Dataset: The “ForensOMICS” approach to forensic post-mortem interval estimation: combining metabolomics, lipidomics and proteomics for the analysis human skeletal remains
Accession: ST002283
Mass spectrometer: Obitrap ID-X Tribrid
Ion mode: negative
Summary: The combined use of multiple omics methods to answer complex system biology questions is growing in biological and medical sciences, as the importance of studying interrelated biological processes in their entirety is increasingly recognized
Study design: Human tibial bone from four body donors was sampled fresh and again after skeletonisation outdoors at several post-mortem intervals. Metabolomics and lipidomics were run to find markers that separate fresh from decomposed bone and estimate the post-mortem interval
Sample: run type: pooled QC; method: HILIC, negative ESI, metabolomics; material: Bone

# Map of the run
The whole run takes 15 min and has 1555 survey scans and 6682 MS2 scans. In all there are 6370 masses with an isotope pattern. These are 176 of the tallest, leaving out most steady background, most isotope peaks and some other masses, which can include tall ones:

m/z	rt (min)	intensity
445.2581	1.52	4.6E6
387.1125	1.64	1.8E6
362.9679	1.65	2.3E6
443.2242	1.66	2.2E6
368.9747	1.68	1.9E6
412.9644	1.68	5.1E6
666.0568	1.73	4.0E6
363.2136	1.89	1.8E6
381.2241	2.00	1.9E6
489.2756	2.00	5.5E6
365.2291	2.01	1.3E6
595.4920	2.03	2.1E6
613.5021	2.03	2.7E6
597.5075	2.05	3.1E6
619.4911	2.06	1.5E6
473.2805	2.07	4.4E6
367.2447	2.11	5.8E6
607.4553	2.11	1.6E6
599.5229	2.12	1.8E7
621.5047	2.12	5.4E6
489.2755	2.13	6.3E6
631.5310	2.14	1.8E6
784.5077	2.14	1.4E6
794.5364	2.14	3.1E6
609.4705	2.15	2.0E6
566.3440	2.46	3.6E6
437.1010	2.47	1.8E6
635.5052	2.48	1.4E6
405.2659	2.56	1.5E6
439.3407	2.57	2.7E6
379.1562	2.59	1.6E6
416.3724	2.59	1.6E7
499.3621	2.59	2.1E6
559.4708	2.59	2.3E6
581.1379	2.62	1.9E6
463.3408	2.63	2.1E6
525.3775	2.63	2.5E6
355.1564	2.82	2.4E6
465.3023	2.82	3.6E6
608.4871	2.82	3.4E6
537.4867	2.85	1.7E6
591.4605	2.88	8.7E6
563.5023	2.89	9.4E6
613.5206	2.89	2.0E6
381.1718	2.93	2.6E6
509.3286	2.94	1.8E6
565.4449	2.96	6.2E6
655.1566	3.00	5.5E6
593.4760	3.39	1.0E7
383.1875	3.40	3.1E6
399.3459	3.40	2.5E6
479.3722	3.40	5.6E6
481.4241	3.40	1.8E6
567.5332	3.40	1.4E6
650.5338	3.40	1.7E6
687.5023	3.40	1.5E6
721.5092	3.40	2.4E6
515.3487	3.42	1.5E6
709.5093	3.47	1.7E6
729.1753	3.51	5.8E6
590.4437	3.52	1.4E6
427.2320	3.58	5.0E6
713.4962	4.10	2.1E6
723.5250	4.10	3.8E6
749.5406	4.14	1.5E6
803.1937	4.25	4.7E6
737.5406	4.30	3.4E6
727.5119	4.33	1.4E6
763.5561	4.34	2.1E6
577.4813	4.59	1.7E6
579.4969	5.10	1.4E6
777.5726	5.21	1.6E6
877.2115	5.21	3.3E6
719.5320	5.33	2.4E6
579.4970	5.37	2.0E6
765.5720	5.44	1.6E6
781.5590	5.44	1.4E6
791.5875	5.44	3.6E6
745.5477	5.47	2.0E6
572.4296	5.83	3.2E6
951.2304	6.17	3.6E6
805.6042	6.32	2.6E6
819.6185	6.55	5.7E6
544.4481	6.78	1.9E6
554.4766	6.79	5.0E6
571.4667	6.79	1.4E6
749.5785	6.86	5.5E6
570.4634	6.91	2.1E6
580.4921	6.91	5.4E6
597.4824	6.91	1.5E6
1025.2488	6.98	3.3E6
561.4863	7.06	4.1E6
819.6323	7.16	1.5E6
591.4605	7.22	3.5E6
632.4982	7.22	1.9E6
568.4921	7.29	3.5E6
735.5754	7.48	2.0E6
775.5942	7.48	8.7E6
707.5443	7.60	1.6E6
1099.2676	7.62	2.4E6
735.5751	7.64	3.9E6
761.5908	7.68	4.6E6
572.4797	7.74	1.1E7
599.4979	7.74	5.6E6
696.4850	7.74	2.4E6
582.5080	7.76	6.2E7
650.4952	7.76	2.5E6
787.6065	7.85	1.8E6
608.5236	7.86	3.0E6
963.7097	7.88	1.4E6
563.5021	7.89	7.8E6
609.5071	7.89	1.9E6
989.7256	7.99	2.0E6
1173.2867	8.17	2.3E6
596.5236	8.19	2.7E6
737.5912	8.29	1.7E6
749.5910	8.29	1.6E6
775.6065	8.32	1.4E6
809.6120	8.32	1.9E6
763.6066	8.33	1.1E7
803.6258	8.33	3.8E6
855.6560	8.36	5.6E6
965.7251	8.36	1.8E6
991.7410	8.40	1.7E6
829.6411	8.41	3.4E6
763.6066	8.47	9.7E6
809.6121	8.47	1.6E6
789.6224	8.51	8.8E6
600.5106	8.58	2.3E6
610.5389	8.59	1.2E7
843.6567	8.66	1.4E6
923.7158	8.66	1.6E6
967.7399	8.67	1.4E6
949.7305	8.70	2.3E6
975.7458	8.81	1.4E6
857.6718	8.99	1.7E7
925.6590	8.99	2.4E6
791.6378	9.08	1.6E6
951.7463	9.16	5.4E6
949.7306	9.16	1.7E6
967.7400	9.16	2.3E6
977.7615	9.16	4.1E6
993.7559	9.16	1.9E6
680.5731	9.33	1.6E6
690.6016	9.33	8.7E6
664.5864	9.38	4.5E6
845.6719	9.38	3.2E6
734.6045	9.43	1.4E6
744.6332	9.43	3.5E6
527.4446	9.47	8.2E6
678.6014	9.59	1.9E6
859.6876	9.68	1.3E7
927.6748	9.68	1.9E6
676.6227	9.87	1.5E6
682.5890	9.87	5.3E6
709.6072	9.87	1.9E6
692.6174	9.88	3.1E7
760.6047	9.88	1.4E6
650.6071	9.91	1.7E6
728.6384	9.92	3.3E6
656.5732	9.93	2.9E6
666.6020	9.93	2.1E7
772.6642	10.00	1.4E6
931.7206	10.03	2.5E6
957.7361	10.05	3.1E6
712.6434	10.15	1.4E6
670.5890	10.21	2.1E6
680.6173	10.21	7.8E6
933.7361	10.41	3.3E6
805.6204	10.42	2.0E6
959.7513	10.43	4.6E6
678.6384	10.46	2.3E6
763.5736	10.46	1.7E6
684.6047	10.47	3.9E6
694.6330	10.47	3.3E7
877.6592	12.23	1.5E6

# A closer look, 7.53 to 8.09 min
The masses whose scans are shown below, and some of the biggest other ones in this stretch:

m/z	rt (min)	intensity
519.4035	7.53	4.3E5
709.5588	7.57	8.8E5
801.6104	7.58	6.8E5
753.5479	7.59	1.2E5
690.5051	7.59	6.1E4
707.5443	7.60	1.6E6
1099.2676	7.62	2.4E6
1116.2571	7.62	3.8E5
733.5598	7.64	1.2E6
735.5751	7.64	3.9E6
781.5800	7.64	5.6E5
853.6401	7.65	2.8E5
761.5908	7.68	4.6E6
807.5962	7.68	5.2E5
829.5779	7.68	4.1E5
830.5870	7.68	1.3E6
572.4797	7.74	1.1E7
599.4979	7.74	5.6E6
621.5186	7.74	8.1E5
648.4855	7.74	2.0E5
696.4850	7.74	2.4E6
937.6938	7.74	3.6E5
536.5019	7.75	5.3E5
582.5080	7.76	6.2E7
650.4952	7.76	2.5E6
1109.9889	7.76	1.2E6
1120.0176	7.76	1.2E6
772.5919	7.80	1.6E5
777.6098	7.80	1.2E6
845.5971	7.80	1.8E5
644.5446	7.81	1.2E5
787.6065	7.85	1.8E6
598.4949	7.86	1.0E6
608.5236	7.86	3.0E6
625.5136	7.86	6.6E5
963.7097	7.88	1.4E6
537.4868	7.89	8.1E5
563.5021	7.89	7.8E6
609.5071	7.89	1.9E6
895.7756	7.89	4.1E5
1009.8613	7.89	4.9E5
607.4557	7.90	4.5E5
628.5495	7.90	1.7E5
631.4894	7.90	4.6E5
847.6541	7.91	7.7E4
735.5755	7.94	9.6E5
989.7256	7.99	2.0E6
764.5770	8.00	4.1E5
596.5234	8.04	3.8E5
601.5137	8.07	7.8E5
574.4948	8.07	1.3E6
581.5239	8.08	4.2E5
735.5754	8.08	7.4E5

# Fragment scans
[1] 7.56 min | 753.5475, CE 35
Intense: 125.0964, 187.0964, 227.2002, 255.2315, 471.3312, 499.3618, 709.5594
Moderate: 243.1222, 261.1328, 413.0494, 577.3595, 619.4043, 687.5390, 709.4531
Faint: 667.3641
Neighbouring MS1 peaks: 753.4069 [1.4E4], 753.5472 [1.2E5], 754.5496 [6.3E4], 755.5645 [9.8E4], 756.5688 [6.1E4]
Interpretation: Peaks explained: 709.5594 C42H77O8-, 499.3618 C28H51O7-, 255.2315 C16H31O2-, 125.0964 C8H13O-. The ion is C43H77O10-. Class: Glycerolipids.

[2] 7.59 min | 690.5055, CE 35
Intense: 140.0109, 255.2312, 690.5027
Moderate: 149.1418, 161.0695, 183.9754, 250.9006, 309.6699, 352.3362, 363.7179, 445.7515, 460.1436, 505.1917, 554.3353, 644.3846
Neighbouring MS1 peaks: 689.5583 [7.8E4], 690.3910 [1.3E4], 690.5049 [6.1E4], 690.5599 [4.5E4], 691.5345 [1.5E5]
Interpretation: Fragment formulas: 255.2312 C16H31O2-, 140.0109 C2H7NO4P-. PE 16:0_16:0, C37H74NO8P, [M-H]-; phosphatidylethanolamine by its class-specific fragments.

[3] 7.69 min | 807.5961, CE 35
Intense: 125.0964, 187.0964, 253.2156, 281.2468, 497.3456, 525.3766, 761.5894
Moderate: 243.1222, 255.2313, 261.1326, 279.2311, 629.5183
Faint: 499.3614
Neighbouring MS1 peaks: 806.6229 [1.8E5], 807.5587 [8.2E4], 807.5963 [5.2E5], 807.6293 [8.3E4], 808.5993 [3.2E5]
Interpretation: The ion is C47H83O10-. This ion alone may not settle the call.

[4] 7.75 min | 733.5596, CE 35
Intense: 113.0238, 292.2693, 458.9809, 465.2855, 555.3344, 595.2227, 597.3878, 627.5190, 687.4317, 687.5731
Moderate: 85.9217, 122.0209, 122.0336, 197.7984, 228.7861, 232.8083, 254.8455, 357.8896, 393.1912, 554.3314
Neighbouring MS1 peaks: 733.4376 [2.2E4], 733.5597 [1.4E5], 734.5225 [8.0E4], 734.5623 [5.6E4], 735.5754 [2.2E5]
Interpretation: Ion formula probably C44H77O8-. A better scan would help confirm this. Much of the strong signal is not assigned to this ion.

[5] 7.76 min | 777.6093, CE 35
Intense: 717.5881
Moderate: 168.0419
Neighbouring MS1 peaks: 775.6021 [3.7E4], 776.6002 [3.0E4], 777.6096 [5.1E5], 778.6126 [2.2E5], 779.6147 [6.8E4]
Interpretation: Losses from the precursor: C2H4O2 to 717.5881. Assigned ions: 717.5881 C40H82N2O6P-, 168.0419 C4H11NO4P-. A weak lead: PE-Cer 38:0;O2, C40H83N2O6P, [M+CH3COO]-.

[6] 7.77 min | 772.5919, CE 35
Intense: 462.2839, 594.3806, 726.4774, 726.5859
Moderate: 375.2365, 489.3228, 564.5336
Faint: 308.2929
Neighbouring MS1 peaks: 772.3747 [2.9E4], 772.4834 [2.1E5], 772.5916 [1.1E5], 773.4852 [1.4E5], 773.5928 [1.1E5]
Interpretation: Losses from the precursor: CH2O2 to 726.5859. Assigned product ions: 726.5859 C42H80NO8-, 564.5336 C36H70NO3-, 375.2365 C19H35O7-, 308.2929 C20H38NO-. The ion is C43H82NO10-. Much of the strong signal is not assigned to this ion. The spectrum may be mixed.

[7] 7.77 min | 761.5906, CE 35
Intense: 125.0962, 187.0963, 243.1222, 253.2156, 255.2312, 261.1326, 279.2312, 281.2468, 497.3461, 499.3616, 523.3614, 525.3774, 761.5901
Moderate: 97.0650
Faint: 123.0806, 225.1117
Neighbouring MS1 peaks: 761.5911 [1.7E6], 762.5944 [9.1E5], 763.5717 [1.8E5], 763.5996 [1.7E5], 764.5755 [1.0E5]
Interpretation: Appears at about the same time as scan 3, and together they fit one molecule, C46H82O8, as [M+HCOO]- there and [M-H]- here. So this ion is probably C46H81O8-.

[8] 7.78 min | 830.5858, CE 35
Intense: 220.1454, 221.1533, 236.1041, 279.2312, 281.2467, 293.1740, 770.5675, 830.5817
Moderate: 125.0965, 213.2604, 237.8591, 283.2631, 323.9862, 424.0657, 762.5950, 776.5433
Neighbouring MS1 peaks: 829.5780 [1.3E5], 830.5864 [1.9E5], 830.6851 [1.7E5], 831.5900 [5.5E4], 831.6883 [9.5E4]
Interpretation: Fragment formulas: 770.5675 C43H81NO8P-, 293.1740 C17H25O4-, 279.2312 C18H31O2-, 236.1041 C9H19NO4P-. Fragments are those of a phosphatidylcholine. Mass fits PC 36:2, C44H84NO8P, as [M+HCOO]-. Only the total of carbons and double bonds is known.

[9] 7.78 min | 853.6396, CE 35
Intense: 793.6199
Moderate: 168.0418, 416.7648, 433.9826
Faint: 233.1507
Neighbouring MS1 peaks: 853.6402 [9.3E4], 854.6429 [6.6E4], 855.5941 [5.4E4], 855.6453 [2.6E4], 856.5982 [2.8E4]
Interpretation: Losses from the precursor: C2H4O2 to 793.6199. A weak lead: PE-Cer 44:4;O2, C46H87N2O6P, [M+CH3COO]-. A better scan would help confirm this.

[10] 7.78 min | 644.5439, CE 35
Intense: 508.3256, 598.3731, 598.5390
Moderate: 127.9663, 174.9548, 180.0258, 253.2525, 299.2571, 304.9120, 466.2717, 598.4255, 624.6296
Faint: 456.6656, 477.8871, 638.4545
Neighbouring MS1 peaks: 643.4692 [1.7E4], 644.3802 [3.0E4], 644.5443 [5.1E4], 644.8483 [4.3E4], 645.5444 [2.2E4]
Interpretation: Peaks explained: 598.5390 C36H72NO5-, 253.2525 C17H33O-. The ion is C37H74NO7-.

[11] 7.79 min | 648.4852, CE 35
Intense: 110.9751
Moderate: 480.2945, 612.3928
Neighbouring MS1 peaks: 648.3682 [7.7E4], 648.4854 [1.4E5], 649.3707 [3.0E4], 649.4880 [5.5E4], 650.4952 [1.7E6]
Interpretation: Ranked ion formulas (unconfirmed): C35H70NO7S- 0.24. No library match.

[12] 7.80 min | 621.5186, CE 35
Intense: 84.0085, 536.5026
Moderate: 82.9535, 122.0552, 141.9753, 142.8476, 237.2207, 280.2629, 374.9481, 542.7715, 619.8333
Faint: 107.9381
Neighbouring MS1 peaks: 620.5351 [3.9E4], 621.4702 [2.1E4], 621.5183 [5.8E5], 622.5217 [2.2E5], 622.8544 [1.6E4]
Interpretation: Ranked ion formulas (unconfirmed): C37H69N2O5- 0.38. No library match.

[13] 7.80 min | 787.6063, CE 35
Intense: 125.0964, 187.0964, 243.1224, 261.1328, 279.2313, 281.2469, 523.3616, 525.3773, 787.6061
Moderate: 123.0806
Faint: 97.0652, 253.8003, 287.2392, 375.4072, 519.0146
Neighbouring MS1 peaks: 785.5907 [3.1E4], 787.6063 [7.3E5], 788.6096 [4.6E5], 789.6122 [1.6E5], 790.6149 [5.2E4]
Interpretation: Assigned ions: 525.3773 C30H53O7-, 523.3616 C30H51O7-, 281.2469 C18H33O2-, 279.2313 C18H31O2-, 187.0964 C9H15O4-, 125.0964 C8H13O-. Ion formula probably C48H83O8-.

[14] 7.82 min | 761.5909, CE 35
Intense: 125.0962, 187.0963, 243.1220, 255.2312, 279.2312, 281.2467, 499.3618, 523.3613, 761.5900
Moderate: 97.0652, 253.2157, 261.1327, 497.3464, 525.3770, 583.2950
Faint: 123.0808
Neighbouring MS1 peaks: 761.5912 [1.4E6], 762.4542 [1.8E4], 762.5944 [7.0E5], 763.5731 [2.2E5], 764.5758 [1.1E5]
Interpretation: Comes out with scan 3, and the two masses fit one molecule, C46H82O8, as [M+HCOO]- there and [M-H]- here. So this ion is probably C46H81O8-.

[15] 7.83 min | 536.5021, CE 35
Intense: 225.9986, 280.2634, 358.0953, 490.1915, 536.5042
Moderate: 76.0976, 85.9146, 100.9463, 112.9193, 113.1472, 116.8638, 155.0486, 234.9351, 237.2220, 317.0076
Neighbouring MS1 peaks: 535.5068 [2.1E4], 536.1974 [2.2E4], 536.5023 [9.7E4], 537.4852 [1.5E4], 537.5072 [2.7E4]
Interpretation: Assigned ions: 280.2634 C18H34NO-, 237.2220 C16H29O-. The ion is C34H66NO3-. Much of the strong signal is not assigned to this ion.

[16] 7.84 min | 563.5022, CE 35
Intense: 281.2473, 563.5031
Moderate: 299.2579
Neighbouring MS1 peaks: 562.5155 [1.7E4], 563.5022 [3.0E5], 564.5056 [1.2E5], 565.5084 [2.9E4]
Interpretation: Peaks explained: 299.2579 C18H35O3-, 281.2473 C18H33O2-. Ion formula probably C36H67O4-.

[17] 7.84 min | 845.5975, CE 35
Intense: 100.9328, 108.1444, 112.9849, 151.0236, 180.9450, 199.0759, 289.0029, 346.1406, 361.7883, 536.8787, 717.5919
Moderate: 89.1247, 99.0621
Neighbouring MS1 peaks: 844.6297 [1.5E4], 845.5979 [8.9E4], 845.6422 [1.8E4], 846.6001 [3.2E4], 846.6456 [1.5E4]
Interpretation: Ion formula probably C43H87N2NaO10P-. This ion alone may not settle the call.

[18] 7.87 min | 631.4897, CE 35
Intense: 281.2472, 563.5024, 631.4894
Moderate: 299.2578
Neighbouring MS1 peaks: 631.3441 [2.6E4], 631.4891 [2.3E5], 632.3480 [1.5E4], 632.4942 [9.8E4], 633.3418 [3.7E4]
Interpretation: Appears at about the same time as scan 16, and together they fit one molecule, C36H68O4, as [M-H]- there and [M-H+HCOONa]- here. So this ion is probably C37H68NaO6-.

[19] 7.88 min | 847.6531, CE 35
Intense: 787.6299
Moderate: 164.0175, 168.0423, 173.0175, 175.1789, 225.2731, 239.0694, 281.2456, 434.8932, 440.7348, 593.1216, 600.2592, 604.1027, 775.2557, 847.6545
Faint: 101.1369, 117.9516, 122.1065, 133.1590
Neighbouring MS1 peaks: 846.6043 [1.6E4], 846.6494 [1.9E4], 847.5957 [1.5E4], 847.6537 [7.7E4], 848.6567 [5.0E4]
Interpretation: Losses from the precursor: C2H4O2 to 787.6299. Ion formula probably C46H92N2O9P-. A better scan would help confirm this.

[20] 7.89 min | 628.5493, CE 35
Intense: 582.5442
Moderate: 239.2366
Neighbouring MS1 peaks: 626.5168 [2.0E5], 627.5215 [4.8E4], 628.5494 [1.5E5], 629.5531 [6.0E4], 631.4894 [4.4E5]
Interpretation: Losses from the precursor: CH2O2 to 582.5442. Ion formula probably C37H74NO6-. A better scan would help confirm this.

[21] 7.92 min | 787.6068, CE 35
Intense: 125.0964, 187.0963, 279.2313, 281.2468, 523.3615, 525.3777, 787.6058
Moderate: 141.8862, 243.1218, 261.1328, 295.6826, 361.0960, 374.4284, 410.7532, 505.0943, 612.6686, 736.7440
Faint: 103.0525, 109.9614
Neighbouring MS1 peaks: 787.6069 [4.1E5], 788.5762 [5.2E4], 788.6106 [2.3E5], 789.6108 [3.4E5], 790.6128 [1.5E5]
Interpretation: Fragment formulas: 525.3777 C30H53O7-, 523.3615 C30H51O7-, 281.2468 C18H33O2-, 125.0964 C8H13O-. Ion formula probably C48H83O8-.

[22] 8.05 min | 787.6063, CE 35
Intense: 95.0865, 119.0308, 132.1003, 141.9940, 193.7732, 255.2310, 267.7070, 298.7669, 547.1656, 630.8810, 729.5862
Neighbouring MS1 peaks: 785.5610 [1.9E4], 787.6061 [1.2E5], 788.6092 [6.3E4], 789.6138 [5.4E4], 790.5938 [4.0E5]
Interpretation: Ion formula probably C48H83O8-. A better scan would help confirm this. Much of the strong signal is not assigned to this ion.

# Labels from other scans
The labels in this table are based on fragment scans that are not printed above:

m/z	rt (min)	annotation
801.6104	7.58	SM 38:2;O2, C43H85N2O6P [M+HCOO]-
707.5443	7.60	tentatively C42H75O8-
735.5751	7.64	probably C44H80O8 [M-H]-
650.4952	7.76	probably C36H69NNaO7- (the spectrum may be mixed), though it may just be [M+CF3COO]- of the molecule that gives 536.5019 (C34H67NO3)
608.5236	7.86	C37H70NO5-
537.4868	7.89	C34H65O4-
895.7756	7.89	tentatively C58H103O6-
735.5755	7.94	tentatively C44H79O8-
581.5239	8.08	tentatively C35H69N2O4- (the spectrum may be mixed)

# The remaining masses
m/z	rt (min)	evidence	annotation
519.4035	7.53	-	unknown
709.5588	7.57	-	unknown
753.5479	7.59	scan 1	C43H77O10-
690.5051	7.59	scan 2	PE 16:0_16:0, C37H74NO8P [M-H]-
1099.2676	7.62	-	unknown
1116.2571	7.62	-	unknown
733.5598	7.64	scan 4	tentatively C44H77O8- (the spectrum may be mixed)
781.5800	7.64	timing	probably [M+HCOO]- of the molecule that gives 735.5751 (C44H80O8)
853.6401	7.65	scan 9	tentatively PE-Cer 44:4;O2, C46H87N2O6P [M+CH3COO]-
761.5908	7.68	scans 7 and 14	tentatively C46H81O8-, which with 807.5962 and 829.5779 fits [M-H]- of C46H82O8
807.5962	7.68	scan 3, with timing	probably [M+HCOO]- of the molecule that gives 761.5908 (tentatively C46H82O8)
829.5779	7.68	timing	probably [M-H+HCOONa]- of the molecule that gives 761.5908 (tentatively C46H82O8)
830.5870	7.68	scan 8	PC 36:2, C44H84NO8P [M+HCOO]-
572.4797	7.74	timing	probably [M+Cl]- of the molecule that gives 536.5019 (C34H67NO3)
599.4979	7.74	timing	probably [M+NO3]- of the molecule that gives 536.5019 (C34H67NO3)
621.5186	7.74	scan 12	unknown
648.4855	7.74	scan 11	unknown
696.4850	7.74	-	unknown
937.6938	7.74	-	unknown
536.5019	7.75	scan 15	probably C34H66NO3- (the spectrum may be mixed), which with 582.5080, 572.4797 and 599.4979 fits [M-H]- of C34H67NO3
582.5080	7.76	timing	probably [M+HCOO]- of the molecule that gives 536.5019 (C34H67NO3)
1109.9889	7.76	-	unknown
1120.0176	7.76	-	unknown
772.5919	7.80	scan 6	probably C43H82NO10- (the spectrum may be mixed)
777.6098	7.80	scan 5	tentatively PE-Cer 38:0;O2, C40H83N2O6P [M+CH3COO]-
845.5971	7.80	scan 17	tentatively C43H87N2NaO10P-
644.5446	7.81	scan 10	C37H74NO7-
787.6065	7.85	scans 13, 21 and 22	tentatively C48H83O8-
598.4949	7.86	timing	probably [M+Cl]- of the molecule that gives 608.5236 (C36H69NO3)
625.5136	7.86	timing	probably [M+NO3]- of the molecule that gives 608.5236 (C36H69NO3)
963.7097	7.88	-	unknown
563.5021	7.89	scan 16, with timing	probably [M-H]- of the molecule that gives 631.4894 (C36H68O4)
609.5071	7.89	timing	probably [M+HCOO]- of the molecule that gives 631.4894 (C36H68O4)
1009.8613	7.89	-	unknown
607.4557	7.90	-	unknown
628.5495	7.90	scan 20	tentatively C37H74NO6-
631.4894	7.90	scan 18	probably C36H68O4 [M-H+HCOONa]-
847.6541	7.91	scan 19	tentatively C46H92N2O9P-
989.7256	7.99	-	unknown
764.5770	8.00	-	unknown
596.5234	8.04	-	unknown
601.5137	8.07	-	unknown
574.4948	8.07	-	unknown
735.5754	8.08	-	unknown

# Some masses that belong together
- At 7.64 min, 2 masses probably come from one molecule, C44H80O8: 735.5751 [M-H]- and 781.5800 [M+HCOO]-.
- At 7.68 min, 3 masses probably come from one molecule, C46H82O8: 761.5908 [M-H]-, 807.5962 [M+HCOO]- and 829.5779 [M-H+HCOONa]-.
- At 7.75 min, 4 masses probably come from one molecule, C34H67NO3: 536.5019 [M-H]-, 582.5080 [M+HCOO]-, 572.4797 [M+Cl]- and 599.4979 [M+NO3]-.
- At 7.86 min, 3 masses probably come from one molecule, C36H69NO3: 608.5236 [M+HCOO]-, 598.4949 [M+Cl]- and 625.5136 [M+NO3]-.
- At 7.90 min, 3 masses probably come from one molecule, C36H68O4: 631.4894 [M-H+HCOONa]-, 563.5021 [M-H]- and 609.5071 [M+HCOO]-.